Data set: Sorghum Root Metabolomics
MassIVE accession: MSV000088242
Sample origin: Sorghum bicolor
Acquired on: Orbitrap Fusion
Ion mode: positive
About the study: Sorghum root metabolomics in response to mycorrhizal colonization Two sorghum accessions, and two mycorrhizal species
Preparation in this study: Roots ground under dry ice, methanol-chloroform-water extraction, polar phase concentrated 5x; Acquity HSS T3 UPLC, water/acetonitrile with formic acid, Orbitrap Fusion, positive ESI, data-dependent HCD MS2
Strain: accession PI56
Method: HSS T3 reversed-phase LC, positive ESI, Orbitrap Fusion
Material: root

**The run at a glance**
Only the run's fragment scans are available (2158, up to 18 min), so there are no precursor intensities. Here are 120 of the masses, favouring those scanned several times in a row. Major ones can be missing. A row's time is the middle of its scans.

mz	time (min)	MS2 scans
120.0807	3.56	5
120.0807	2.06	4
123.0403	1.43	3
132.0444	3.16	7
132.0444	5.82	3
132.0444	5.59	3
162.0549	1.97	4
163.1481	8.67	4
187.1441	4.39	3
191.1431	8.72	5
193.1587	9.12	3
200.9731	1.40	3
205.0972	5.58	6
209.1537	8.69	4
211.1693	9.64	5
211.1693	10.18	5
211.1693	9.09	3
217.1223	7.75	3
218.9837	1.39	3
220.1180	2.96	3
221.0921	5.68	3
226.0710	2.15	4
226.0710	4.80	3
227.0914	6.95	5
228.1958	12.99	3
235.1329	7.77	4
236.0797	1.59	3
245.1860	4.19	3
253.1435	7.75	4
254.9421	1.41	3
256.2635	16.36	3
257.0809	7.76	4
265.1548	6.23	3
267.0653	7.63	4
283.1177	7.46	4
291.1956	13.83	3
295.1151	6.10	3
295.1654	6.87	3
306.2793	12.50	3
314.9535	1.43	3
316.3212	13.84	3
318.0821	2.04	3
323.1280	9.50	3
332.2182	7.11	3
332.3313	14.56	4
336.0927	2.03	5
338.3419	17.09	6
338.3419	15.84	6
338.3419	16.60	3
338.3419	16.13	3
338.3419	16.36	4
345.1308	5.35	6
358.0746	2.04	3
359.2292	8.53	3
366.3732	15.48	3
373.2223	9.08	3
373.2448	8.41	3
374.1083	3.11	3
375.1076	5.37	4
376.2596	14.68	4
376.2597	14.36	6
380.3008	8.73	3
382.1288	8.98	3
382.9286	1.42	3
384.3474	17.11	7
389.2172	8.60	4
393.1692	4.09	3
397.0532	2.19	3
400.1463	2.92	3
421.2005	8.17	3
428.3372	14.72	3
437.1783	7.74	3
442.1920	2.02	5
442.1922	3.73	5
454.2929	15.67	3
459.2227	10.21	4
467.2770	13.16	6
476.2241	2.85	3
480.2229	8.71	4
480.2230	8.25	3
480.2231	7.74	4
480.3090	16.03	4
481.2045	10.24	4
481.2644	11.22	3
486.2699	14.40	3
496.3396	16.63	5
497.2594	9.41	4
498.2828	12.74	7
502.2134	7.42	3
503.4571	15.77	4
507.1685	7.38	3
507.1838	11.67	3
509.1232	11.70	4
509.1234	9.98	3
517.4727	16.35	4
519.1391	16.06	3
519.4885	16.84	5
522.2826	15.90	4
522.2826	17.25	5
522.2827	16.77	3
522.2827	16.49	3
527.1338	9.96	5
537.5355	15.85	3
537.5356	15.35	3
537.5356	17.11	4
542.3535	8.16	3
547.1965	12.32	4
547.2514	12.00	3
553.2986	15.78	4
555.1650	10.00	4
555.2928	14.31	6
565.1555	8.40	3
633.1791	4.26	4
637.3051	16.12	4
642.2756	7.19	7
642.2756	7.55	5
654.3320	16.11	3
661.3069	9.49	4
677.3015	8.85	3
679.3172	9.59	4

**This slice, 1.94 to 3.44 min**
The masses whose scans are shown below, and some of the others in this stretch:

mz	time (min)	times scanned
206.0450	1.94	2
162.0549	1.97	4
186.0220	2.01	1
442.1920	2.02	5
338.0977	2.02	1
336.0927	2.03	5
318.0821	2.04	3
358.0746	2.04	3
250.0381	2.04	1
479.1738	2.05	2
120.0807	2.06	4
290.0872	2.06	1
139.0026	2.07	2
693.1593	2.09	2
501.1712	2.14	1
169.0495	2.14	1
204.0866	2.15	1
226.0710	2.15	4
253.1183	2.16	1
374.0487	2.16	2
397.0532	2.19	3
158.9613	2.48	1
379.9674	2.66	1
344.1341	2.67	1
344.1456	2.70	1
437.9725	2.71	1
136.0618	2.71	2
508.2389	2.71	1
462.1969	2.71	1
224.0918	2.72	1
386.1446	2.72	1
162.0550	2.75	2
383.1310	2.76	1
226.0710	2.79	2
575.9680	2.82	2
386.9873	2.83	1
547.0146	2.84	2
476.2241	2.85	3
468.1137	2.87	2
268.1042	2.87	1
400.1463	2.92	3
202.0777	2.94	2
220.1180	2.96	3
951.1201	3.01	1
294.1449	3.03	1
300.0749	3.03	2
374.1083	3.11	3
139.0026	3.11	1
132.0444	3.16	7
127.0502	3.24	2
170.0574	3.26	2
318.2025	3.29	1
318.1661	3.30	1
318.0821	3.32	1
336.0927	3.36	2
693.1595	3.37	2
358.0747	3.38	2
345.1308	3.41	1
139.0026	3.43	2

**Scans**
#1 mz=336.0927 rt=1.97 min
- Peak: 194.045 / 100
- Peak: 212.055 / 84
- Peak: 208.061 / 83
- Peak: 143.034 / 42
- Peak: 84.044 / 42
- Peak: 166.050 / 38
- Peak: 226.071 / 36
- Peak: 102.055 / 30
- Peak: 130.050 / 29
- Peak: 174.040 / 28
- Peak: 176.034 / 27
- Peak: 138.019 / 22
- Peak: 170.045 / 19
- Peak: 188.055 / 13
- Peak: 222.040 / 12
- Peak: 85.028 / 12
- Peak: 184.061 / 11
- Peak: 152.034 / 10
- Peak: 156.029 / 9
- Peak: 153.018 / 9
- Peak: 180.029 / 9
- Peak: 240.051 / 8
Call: Likely formula C12H17NO10 ([M+H]+, ion C12H18NO10+).
Candidates for C12H17NO10 [M+H]+, with the chance of each: 0.08 COC(=O)CC(O)(CC(=O)O)C(=O)NC(CCC(=O)O)C(=O)O (in silico); 0.07 COC(=O)C(O)(CC(=O)O)CC(=O)NC(CCC(=O)O)C(=O)O (in silico); 0.85 other
Peak assignments: 84.044 C4H6NO+; 85.028 C4H5O2+; 102.055 C4H8NO2+; 130.050 C5H8NO3+; 138.019 C6H4NO3+; 143.034 C6H7O4+; 152.034 C7H6NO3+; 153.018 C7H5O4+; 156.029 C6H6NO4+; 166.050 C8H8NO3+; 170.045 C7H8NO4+; 174.040 C6H8NO5+; 176.034 C9H6NO3+; 180.029 C8H6NO4+; 184.061 C8H10NO4+; 188.055 C7H10NO5+; 194.045 C9H8NO4+; 208.061 C10H10NO4+; 212.055 C9H10NO5+

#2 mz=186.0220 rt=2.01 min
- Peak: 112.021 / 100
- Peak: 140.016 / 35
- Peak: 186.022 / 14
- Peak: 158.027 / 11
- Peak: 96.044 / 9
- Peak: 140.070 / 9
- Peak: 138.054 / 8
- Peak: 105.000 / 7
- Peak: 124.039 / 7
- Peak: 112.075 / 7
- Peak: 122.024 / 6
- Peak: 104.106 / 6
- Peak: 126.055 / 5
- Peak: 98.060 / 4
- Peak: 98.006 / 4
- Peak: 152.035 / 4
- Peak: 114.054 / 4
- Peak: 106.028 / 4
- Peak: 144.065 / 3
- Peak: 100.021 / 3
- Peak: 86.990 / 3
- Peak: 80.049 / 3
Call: Ion formula C7H8NO3S+; adduct and structure open.
Peak assignments: 96.044 C5H6NO+; 98.006 C4H4NS+; 98.060 C5H8NO+; 105.000 C3H5O2S+; 112.021 C5H6NS+; 122.024 C6H4NO2+; 124.039 C6H6NO2+; 126.055 C6H8NO2+; 138.054 C7H8NO2+; 140.016 C6H6NOS+; 158.027 C6H8NO2S+; 186.022 C7H8NO3S+ precursor

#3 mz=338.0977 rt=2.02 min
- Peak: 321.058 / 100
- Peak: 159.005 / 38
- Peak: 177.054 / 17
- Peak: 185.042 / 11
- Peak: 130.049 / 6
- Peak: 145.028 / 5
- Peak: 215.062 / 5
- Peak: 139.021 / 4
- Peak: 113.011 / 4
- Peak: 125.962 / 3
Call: Tentative formulas, best first: C10H22NNaO8P+, score 0.69. If right, neutral C10H22NO8P, [M+Na]+. Under C10H22NNaO8P+: peaks explained: 185.042 C6H10NaO5+, 177.054 C10H9O3+, 145.028 C9H5O2+, 130.049 C5H8NO3+. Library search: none.

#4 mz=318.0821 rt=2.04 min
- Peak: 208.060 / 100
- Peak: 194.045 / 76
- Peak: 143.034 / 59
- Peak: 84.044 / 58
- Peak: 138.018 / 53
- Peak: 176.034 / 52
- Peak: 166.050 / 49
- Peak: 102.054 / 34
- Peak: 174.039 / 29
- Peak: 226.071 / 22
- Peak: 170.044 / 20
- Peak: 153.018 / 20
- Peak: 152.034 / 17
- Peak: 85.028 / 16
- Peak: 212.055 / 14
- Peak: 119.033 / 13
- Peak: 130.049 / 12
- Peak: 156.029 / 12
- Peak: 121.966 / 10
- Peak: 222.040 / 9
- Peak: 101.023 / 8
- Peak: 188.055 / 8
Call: Comes out with scan 1, and together they fit one molecule, C12H17NO10, as [M+H]+ there and [M+H-H2O]+ here. That would make the ion C12H16NO9+.
Candidates for C12H15NO9 [M+H]+, with the chance of each: 0.11 COC(=O)CC1(O)CC(=O)N(C(CCC(=O)O)C(=O)O)C1=O (in silico); 0.89 other
Peak assignments: 84.044 C4H6NO+; 85.028 C4H5O2+; 101.023 C4H5O3+; 102.054 C4H8NO2+; 119.033 C4H7O4+; 130.049 C5H8NO3+; 138.018 C6H4NO3+; 143.034 C6H7O4+; 152.034 C7H6NO3+; 153.018 C7H5O4+; 156.029 C6H6NO4+; 166.050 C8H8NO3+; 170.044 C7H8NO4+; 174.039 C6H8NO5+; 176.034 C9H6NO3+; 188.055 C7H10NO5+; 194.045 C9H8NO4+; 208.060 C10H10NO4+; 212.055 C9H10NO5+; 226.071 C10H12NO5+

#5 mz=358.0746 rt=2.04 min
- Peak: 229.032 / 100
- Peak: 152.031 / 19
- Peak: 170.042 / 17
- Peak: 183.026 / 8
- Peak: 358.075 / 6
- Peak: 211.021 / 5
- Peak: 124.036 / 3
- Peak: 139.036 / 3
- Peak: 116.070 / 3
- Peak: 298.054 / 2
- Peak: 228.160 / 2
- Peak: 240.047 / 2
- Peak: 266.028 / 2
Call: Elutes with scan 1, and together they fit one molecule, C12H17NO10, as [M+H]+ there and [M+Na]+ here. So this ion is probably C12H17NNaO10+.
Candidates for C12H17NO10 [M+Na]+, with the chance of each: 0.13 COC(=O)CC(O)(CC(=O)O)C(=O)NC(CCC(=O)O)C(=O)O (in silico); 0.09 COC(=O)C(O)(CC(=O)O)CC(=O)NC(CCC(=O)O)C(=O)O (in silico); 0.78 other
Peak assignments: 152.031 C5H7NNaO3+; 170.042 C5H9NNaO4+; 183.026 C6H8NaO5+; 211.021 C7H8NaO6+; 229.032 C7H10NaO7+; 358.075 C12H17NNaO10+ precursor

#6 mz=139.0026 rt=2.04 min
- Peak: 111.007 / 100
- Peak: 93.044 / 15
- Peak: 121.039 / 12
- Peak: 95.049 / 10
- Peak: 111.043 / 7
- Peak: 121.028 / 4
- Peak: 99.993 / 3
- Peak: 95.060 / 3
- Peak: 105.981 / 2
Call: Ion formula C6H3O4+; adduct and structure open.
Peak assignments: 111.007 C5H3O3+

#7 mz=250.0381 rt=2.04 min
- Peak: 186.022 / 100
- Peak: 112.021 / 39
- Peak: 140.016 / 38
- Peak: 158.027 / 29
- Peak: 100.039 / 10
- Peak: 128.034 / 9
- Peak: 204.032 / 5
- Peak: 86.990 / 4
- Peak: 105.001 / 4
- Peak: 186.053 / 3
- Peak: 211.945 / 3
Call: Likely formula C8H11NO6S ([M+H]+, ion C8H12NO6S+).
Peak assignments: 86.990 C3H3OS+; 100.039 C4H6NO2+; 112.021 C5H6NS+; 128.034 C5H6NO3+; 140.016 C6H6NOS+; 158.027 C6H8NO2S+; 186.022 C7H8NO3S+; 204.032 C7H10NO4S+

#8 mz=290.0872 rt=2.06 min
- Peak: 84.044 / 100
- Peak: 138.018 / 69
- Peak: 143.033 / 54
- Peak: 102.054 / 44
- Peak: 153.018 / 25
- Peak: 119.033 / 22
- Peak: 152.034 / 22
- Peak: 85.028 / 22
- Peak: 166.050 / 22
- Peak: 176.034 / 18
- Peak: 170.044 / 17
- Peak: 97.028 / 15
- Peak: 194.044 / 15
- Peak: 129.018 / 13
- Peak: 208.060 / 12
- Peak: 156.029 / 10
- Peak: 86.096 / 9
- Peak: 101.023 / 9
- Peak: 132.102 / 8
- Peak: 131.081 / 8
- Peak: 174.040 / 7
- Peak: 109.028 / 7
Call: Ion formula C11H16NO8+; adduct and structure open.
Peak assignments: 84.044 C4H6NO+; 85.028 C4H5O2+; 86.096 C5H12N+; 97.028 C5H5O2+; 101.023 C4H5O3+; 102.054 C4H8NO2+; 109.028 C6H5O2+; 119.033 C4H7O4+; 129.018 C5H5O4+; 138.018 C6H4NO3+; 143.033 C6H7O4+; 152.034 C7H6NO3+; 153.018 C7H5O4+; 156.029 C6H6NO4+; 166.050 C8H8NO3+; 170.044 C7H8NO4+; 176.034 C9H6NO3+; 194.044 C9H8NO4+; 208.060 C10H10NO4+

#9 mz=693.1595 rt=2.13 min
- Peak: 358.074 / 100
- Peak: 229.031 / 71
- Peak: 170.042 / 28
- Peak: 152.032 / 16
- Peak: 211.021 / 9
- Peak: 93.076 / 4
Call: Appears at about the same time as scan 1, and together they fit one molecule, C12H17NO10, as [M+H]+ there and [2M+Na]+ here. So this ion is probably C24H34N2NaO20+.
Peak assignments: 152.032 C5H7NNaO3+; 170.042 C5H9NNaO4+; 211.021 C7H8NaO6+; 229.031 C7H10NaO7+; 358.074 C12H17NNaO10+

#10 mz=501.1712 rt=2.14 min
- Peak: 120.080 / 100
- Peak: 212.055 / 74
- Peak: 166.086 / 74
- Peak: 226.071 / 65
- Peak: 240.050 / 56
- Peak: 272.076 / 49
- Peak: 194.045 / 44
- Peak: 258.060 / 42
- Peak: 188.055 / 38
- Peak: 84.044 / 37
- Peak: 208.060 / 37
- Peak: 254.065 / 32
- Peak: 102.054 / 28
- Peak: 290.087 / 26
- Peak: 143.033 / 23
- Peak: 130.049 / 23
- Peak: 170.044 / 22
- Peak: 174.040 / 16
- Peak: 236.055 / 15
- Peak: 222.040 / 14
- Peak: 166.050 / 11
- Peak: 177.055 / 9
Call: Tentative formulas, best first: C21H29N2O12+, score 0.72. If right, neutral C21H28N2O12, [M+H]+. Under C21H29N2O12+: fragment formulas: 290.087 C11H16NO8+, 272.076 C11H14NO7+, 258.060 C10H12NO7+, 254.065 C11H12NO6+, 240.050 C10H10NO6+, 236.055 C11H10NO5+, 226.071 C10H12NO5+, 222.040 C10H8NO5+, 212.055 C9H10NO5+, 208.060 C10H10NO4+, 194.045 C9H8NO4+, 188.055 C7H10NO5+, 177.055 C10H9O3+, 174.040 C6H8NO5+, 170.044 C7H8NO4+, 166.086 C9H12NO2+, 166.050 C8H8NO3+, 143.033 C6H7O4+, 130.049 C5H8NO3+, 120.080 C8H10N+, 102.054 C4H8NO2+, 84.044 C4H6NO+. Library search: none.

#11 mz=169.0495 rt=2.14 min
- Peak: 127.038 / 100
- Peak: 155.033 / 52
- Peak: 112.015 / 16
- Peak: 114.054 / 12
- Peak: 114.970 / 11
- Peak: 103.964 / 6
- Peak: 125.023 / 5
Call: Ion formula C8H9O4+; adduct and structure open. May be an in-source fragment.
Peak assignments: 112.015 C5H4O3+•; 125.023 C6H5O3+; 127.038 C6H7O3+; 155.033 C7H7O4+

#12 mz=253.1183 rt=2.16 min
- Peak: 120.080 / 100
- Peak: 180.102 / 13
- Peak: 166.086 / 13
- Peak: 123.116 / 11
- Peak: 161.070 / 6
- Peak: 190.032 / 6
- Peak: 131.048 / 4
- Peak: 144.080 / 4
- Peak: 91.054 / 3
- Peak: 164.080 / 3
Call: Likely formula C12H16N2O4 ([M+H]+, ion C12H17N2O4+). Likely class: Carboxylic acids and derivatives.
Candidates for C12H16N2O4 [M+H]+, with the chance of each: 0.27 Ser-phe, NC(CO)C(=O)NC(Cc1ccccc1)C(=O)O; 0.73 other
Peak assignments: 120.080 C8H10N+; 123.116 C9H15+; 161.070 C9H9N2O+; 166.086 C9H12NO2+; 180.102 C10H14NO2+

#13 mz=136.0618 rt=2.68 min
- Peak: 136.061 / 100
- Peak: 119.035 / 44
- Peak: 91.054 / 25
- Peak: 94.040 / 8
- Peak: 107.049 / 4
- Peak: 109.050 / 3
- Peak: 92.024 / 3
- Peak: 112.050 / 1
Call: Ion formula C5H6N5+; adduct and structure open. Likely class: Imidazopyrimidines.
Peak assignments: 92.024 C4H2N3+; 94.040 C4H4N3+; 109.050 C4H5N4+; 119.035 C5H3N4+; 136.061 C5H6N5+ precursor

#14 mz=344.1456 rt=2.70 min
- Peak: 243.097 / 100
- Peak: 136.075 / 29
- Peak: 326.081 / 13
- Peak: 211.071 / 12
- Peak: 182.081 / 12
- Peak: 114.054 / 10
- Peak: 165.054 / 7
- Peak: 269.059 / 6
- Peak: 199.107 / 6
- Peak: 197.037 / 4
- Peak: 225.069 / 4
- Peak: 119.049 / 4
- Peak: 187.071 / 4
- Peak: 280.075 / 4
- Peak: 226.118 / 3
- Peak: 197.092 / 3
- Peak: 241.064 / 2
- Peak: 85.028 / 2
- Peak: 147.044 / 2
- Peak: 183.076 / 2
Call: By mass alone: 136.075 C8H10NO+, 114.054 C5H8NO2+. Commonly read as 136.075 (tyrosine immonium), though other structures fit. Formula: undetermined. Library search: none.

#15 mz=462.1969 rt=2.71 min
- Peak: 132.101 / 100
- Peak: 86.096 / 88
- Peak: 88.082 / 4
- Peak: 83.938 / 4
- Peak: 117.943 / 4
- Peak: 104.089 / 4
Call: Best ion formula, uncertain: C20H32NO11+.
Peak assignments: 86.096 C5H12N+; 132.101 C6H14NO2+

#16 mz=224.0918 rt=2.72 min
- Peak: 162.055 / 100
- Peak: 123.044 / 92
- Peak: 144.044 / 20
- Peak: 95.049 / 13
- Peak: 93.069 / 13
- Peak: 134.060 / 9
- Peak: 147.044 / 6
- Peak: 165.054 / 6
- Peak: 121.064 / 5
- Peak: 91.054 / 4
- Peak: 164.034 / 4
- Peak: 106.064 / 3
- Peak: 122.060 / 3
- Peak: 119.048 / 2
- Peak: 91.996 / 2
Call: Likely formula C11H13NO4 ([M+H]+, ion C11H14NO4+).
Peak assignments: 91.054 C7H7+; 93.069 C7H9+; 95.049 C6H7O+; 121.064 C8H9O+; 123.044 C7H7O2+; 134.060 C8H8NO+; 144.044 C9H6NO+; 147.044 C9H7O2+; 162.055 C9H8NO2+; 165.054 C9H9O3+

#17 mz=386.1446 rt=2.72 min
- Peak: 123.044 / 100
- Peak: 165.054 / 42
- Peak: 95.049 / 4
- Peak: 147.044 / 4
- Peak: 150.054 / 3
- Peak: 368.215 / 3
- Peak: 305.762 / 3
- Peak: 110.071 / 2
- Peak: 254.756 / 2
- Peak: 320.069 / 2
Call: Ion formula C17H24NO9+; adduct and structure open.
Peak assignments: 95.049 C6H7O+; 123.044 C7H7O2+; 165.054 C9H9O3+

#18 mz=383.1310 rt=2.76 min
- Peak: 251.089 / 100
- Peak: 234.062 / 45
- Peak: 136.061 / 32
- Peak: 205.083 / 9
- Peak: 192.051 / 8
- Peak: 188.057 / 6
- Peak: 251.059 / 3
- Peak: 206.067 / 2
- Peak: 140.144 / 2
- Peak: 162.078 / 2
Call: Likely formula C14H18N6O7 ([M+H]+, ion C14H19N6O7+).
Candidates for C14H18N6O7 [M+H]+, with the chance of each: 0.20 NC(=O)CC(Nc1ncnc2c1ncn2C1OC(CO)C(O)C1O)C(=O)O (in silico); 0.05 NC(CC(=O)O)C(=O)Nc1ncnc2c1ncn2C1OC(CO)C(O)C1O; 0.75 other
Peak assignments: 136.061 C5H6N5+; 188.057 C8H6N5O+; 192.051 C7H6N5O2+; 205.083 C8H9N6O+; 234.062 C9H8N5O3+; 251.089 C9H11N6O3+

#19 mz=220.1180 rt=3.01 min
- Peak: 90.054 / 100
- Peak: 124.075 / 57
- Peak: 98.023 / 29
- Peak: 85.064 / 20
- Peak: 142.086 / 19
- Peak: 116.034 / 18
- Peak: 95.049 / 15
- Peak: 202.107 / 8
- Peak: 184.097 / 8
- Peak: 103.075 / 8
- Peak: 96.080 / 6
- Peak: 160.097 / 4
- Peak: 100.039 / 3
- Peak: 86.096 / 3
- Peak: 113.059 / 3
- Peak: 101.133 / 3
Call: Likely formula C9H17NO5 ([M+H]+, ion C9H18NO5+).
Candidates for C9H17NO5 [M+H]+, with the chance of each: 0.42 pantothenic acid, CC(C)(CO)C(O)C(=O)NCCC(=O)O; 0.58 other
Peak assignments: 85.064 C5H9O+; 90.054 C3H8NO2+; 95.049 C6H7O+; 96.080 C6H10N+; 98.023 C4H4NO2+; 103.075 C5H11O2+; 116.034 C4H6NO3+; 124.075 C7H10NO+; 142.086 C7H12NO2+; 184.097 C9H14NO3+; 202.107 C9H16NO4+

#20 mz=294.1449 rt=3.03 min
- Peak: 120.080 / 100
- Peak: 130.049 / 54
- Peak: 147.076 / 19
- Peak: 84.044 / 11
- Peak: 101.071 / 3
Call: Likely formula C14H19N3O4 ([M+H]+, ion C14H20N3O4+). Likely class: Carboxylic acids and derivatives.
Candidates for C14H19N3O4 [M+H]+, with the chance of each: 0.35 Phe-Gln, NC(=O)CCC(NC(=O)C(N)Cc1ccccc1)C(=O)O; 0.65 other
Peak assignments: 84.044 C4H6NO+; 120.080 C8H10N+; 130.049 C5H8NO3+; 147.076 C5H11N2O3+

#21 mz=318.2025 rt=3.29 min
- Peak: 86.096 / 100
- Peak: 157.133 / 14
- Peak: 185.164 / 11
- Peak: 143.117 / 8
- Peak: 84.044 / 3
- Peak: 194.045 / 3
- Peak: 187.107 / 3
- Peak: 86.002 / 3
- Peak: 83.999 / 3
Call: Likely formula C14H27N3O5 ([M+H]+, ion C14H28N3O5+).
Peak assignments: 86.096 C5H12N+; 143.117 C7H15N2O+; 157.133 C8H17N2O+; 185.164 C10H21N2O+

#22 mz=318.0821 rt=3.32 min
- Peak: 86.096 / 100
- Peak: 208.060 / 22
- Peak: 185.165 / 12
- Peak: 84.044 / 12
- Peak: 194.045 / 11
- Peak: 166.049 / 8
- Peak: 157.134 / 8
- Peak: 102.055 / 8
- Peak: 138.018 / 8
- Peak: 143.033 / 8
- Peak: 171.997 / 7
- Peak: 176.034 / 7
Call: Ion formula C12H16NO9+; adduct and structure open. Another ion of the same compound would help confirm this.
Peak assignments: 84.044 C4H6NO+; 86.096 C5H12N+; 102.055 C4H8NO2+; 138.018 C6H4NO3+; 143.033 C6H7O4+; 166.049 C8H8NO3+; 176.034 C9H6NO3+; 194.045 C9H8NO4+; 208.060 C10H10NO4+

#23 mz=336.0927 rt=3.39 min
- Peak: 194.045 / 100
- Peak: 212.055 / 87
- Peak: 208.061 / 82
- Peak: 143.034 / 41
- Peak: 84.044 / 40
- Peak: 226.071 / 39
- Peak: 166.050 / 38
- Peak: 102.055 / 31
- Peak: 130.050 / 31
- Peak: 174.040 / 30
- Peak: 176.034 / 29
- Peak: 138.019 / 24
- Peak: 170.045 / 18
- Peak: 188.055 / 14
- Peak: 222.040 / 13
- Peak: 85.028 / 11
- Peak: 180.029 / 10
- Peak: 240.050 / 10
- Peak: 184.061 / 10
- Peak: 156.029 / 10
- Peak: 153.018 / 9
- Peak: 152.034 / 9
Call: Likely formula C12H17NO10 ([M+H]+, ion C12H18NO10+).
Candidates for C12H17NO10 [M+H]+, with the chance of each: 0.08 COC(=O)CC(O)(CC(=O)O)C(=O)NC(CCC(=O)O)C(=O)O (in silico); 0.07 COC(=O)C(O)(CC(=O)O)CC(=O)NC(CCC(=O)O)C(=O)O (in silico); 0.85 other
Peak assignments: 84.044 C4H6NO+; 85.028 C4H5O2+; 102.055 C4H8NO2+; 130.050 C5H8NO3+; 138.019 C6H4NO3+; 143.034 C6H7O4+; 152.034 C7H6NO3+; 153.018 C7H5O4+; 156.029 C6H6NO4+; 166.050 C8H8NO3+; 170.045 C7H8NO4+; 174.040 C6H8NO5+; 176.034 C9H6NO3+; 180.029 C8H6NO4+; 184.061 C8H10NO4+; 188.055 C7H10NO5+; 194.045 C9H8NO4+; 208.061 C10H10NO4+; 212.055 C9H10NO5+; 222.040 C10H8NO5+

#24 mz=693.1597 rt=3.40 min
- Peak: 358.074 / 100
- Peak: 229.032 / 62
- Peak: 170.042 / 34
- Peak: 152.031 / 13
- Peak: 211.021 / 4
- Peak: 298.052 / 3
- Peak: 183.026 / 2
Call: Appears at about the same time as scan 23, and the two masses fit one molecule, C12H17NO10, as [M+H]+ there and [2M+Na]+ here. That would make the ion C24H34N2NaO20+.
Peak assignments: 152.031 C5H7NNaO3+; 170.042 C5H9NNaO4+; 211.021 C7H8NaO6+; 229.032 C7H10NaO7+; 358.074 C12H17NNaO10+

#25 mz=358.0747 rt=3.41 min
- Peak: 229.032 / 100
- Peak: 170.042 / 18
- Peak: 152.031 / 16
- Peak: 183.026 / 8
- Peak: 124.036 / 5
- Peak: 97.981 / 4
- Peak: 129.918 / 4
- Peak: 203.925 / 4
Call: Comes out with scan 23, and together they fit one molecule, C12H17NO10, as [M+H]+ there and [M+Na]+ here. So this ion is probably C12H17NNaO10+.
Candidates for C12H17NO10 [M+Na]+, with the chance of each: 0.13 COC(=O)CC(O)(CC(=O)O)C(=O)NC(CCC(=O)O)C(=O)O (in silico); 0.09 COC(=O)C(O)(CC(=O)O)CC(=O)NC(CCC(=O)O)C(=O)O (in silico); 0.78 other
Peak assignments: 124.036 C4H7NNaO2+; 152.031 C5H7NNaO3+; 170.042 C5H9NNaO4+; 183.026 C6H8NaO5+; 229.032 C7H10NaO7+

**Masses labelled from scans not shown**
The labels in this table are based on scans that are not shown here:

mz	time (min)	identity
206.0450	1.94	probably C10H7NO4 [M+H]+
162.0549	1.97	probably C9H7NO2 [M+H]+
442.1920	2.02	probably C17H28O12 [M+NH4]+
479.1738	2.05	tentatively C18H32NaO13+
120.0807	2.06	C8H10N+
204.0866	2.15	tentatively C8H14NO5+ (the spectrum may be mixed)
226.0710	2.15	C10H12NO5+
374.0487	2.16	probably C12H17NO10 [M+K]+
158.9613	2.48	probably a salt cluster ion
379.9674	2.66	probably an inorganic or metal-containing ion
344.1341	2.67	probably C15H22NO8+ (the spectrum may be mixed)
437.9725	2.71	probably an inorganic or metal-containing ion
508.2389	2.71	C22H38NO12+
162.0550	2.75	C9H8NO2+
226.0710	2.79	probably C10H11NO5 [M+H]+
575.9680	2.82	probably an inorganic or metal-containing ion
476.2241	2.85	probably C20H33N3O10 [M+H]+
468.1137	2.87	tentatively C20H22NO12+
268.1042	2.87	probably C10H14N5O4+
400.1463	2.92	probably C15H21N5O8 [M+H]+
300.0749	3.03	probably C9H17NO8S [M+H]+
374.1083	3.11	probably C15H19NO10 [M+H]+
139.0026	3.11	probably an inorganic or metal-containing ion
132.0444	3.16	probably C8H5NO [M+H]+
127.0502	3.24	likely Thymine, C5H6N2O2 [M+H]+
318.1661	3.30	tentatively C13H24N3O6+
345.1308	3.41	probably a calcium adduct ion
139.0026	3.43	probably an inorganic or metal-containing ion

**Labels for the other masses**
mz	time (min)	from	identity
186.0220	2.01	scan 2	C7H8NO3S+
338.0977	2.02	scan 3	not assigned
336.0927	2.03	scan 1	probably C12H17NO10 [M+H]+
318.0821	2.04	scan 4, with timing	probably [M+H-H2O]+ of the molecule that gives 336.0927 (C12H17NO10)
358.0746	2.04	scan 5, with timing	probably [M+Na]+ of the molecule that gives 336.0927 (C12H17NO10)
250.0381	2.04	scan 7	probably C8H11NO6S [M+H]+
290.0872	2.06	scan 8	C11H16NO8+
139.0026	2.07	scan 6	C6H3O4+
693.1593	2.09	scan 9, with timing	probably [2M+Na]+ of the molecule that gives 336.0927 (C12H17NO10)
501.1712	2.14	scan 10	not assigned
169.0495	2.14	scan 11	C8H9O4+
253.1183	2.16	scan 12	probably C12H16N2O4 [M+H]+
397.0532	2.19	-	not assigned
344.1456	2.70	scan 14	not assigned
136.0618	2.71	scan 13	C5H6N5+
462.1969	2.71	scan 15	tentatively C20H32NO11+
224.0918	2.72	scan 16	probably C11H13NO4 [M+H]+
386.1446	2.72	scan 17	C17H24NO9+
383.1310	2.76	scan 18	probably C14H18N6O7 [M+H]+
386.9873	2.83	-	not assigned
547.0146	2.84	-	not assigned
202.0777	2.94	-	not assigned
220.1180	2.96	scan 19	probably C9H17NO5 [M+H]+
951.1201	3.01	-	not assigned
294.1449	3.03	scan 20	probably C14H19N3O4 [M+H]+
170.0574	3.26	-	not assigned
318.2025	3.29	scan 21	probably C14H27N3O5 [M+H]+
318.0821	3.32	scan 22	probably C12H16NO9+
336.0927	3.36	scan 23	probably C12H17NO10 [M+H]+
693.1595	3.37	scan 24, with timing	probably [2M+Na]+ of the molecule that gives 336.0927 (C12H17NO10)
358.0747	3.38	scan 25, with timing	probably [M+Na]+ of the molecule that gives 336.0927 (C12H17NO10)

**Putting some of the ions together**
- At 2.03 min, 4 masses probably come from one molecule, C12H17NO10: 336.0927 [M+H]+, 358.0746 [M+Na]+, 318.0821 [M+H-H2O]+ and 693.1593 [2M+Na]+.
- At 3.36 min, 3 masses probably come from one molecule, C12H17NO10: 336.0927 [M+H]+, 358.0747 [M+Na]+ and 693.1595 [2M+Na]+.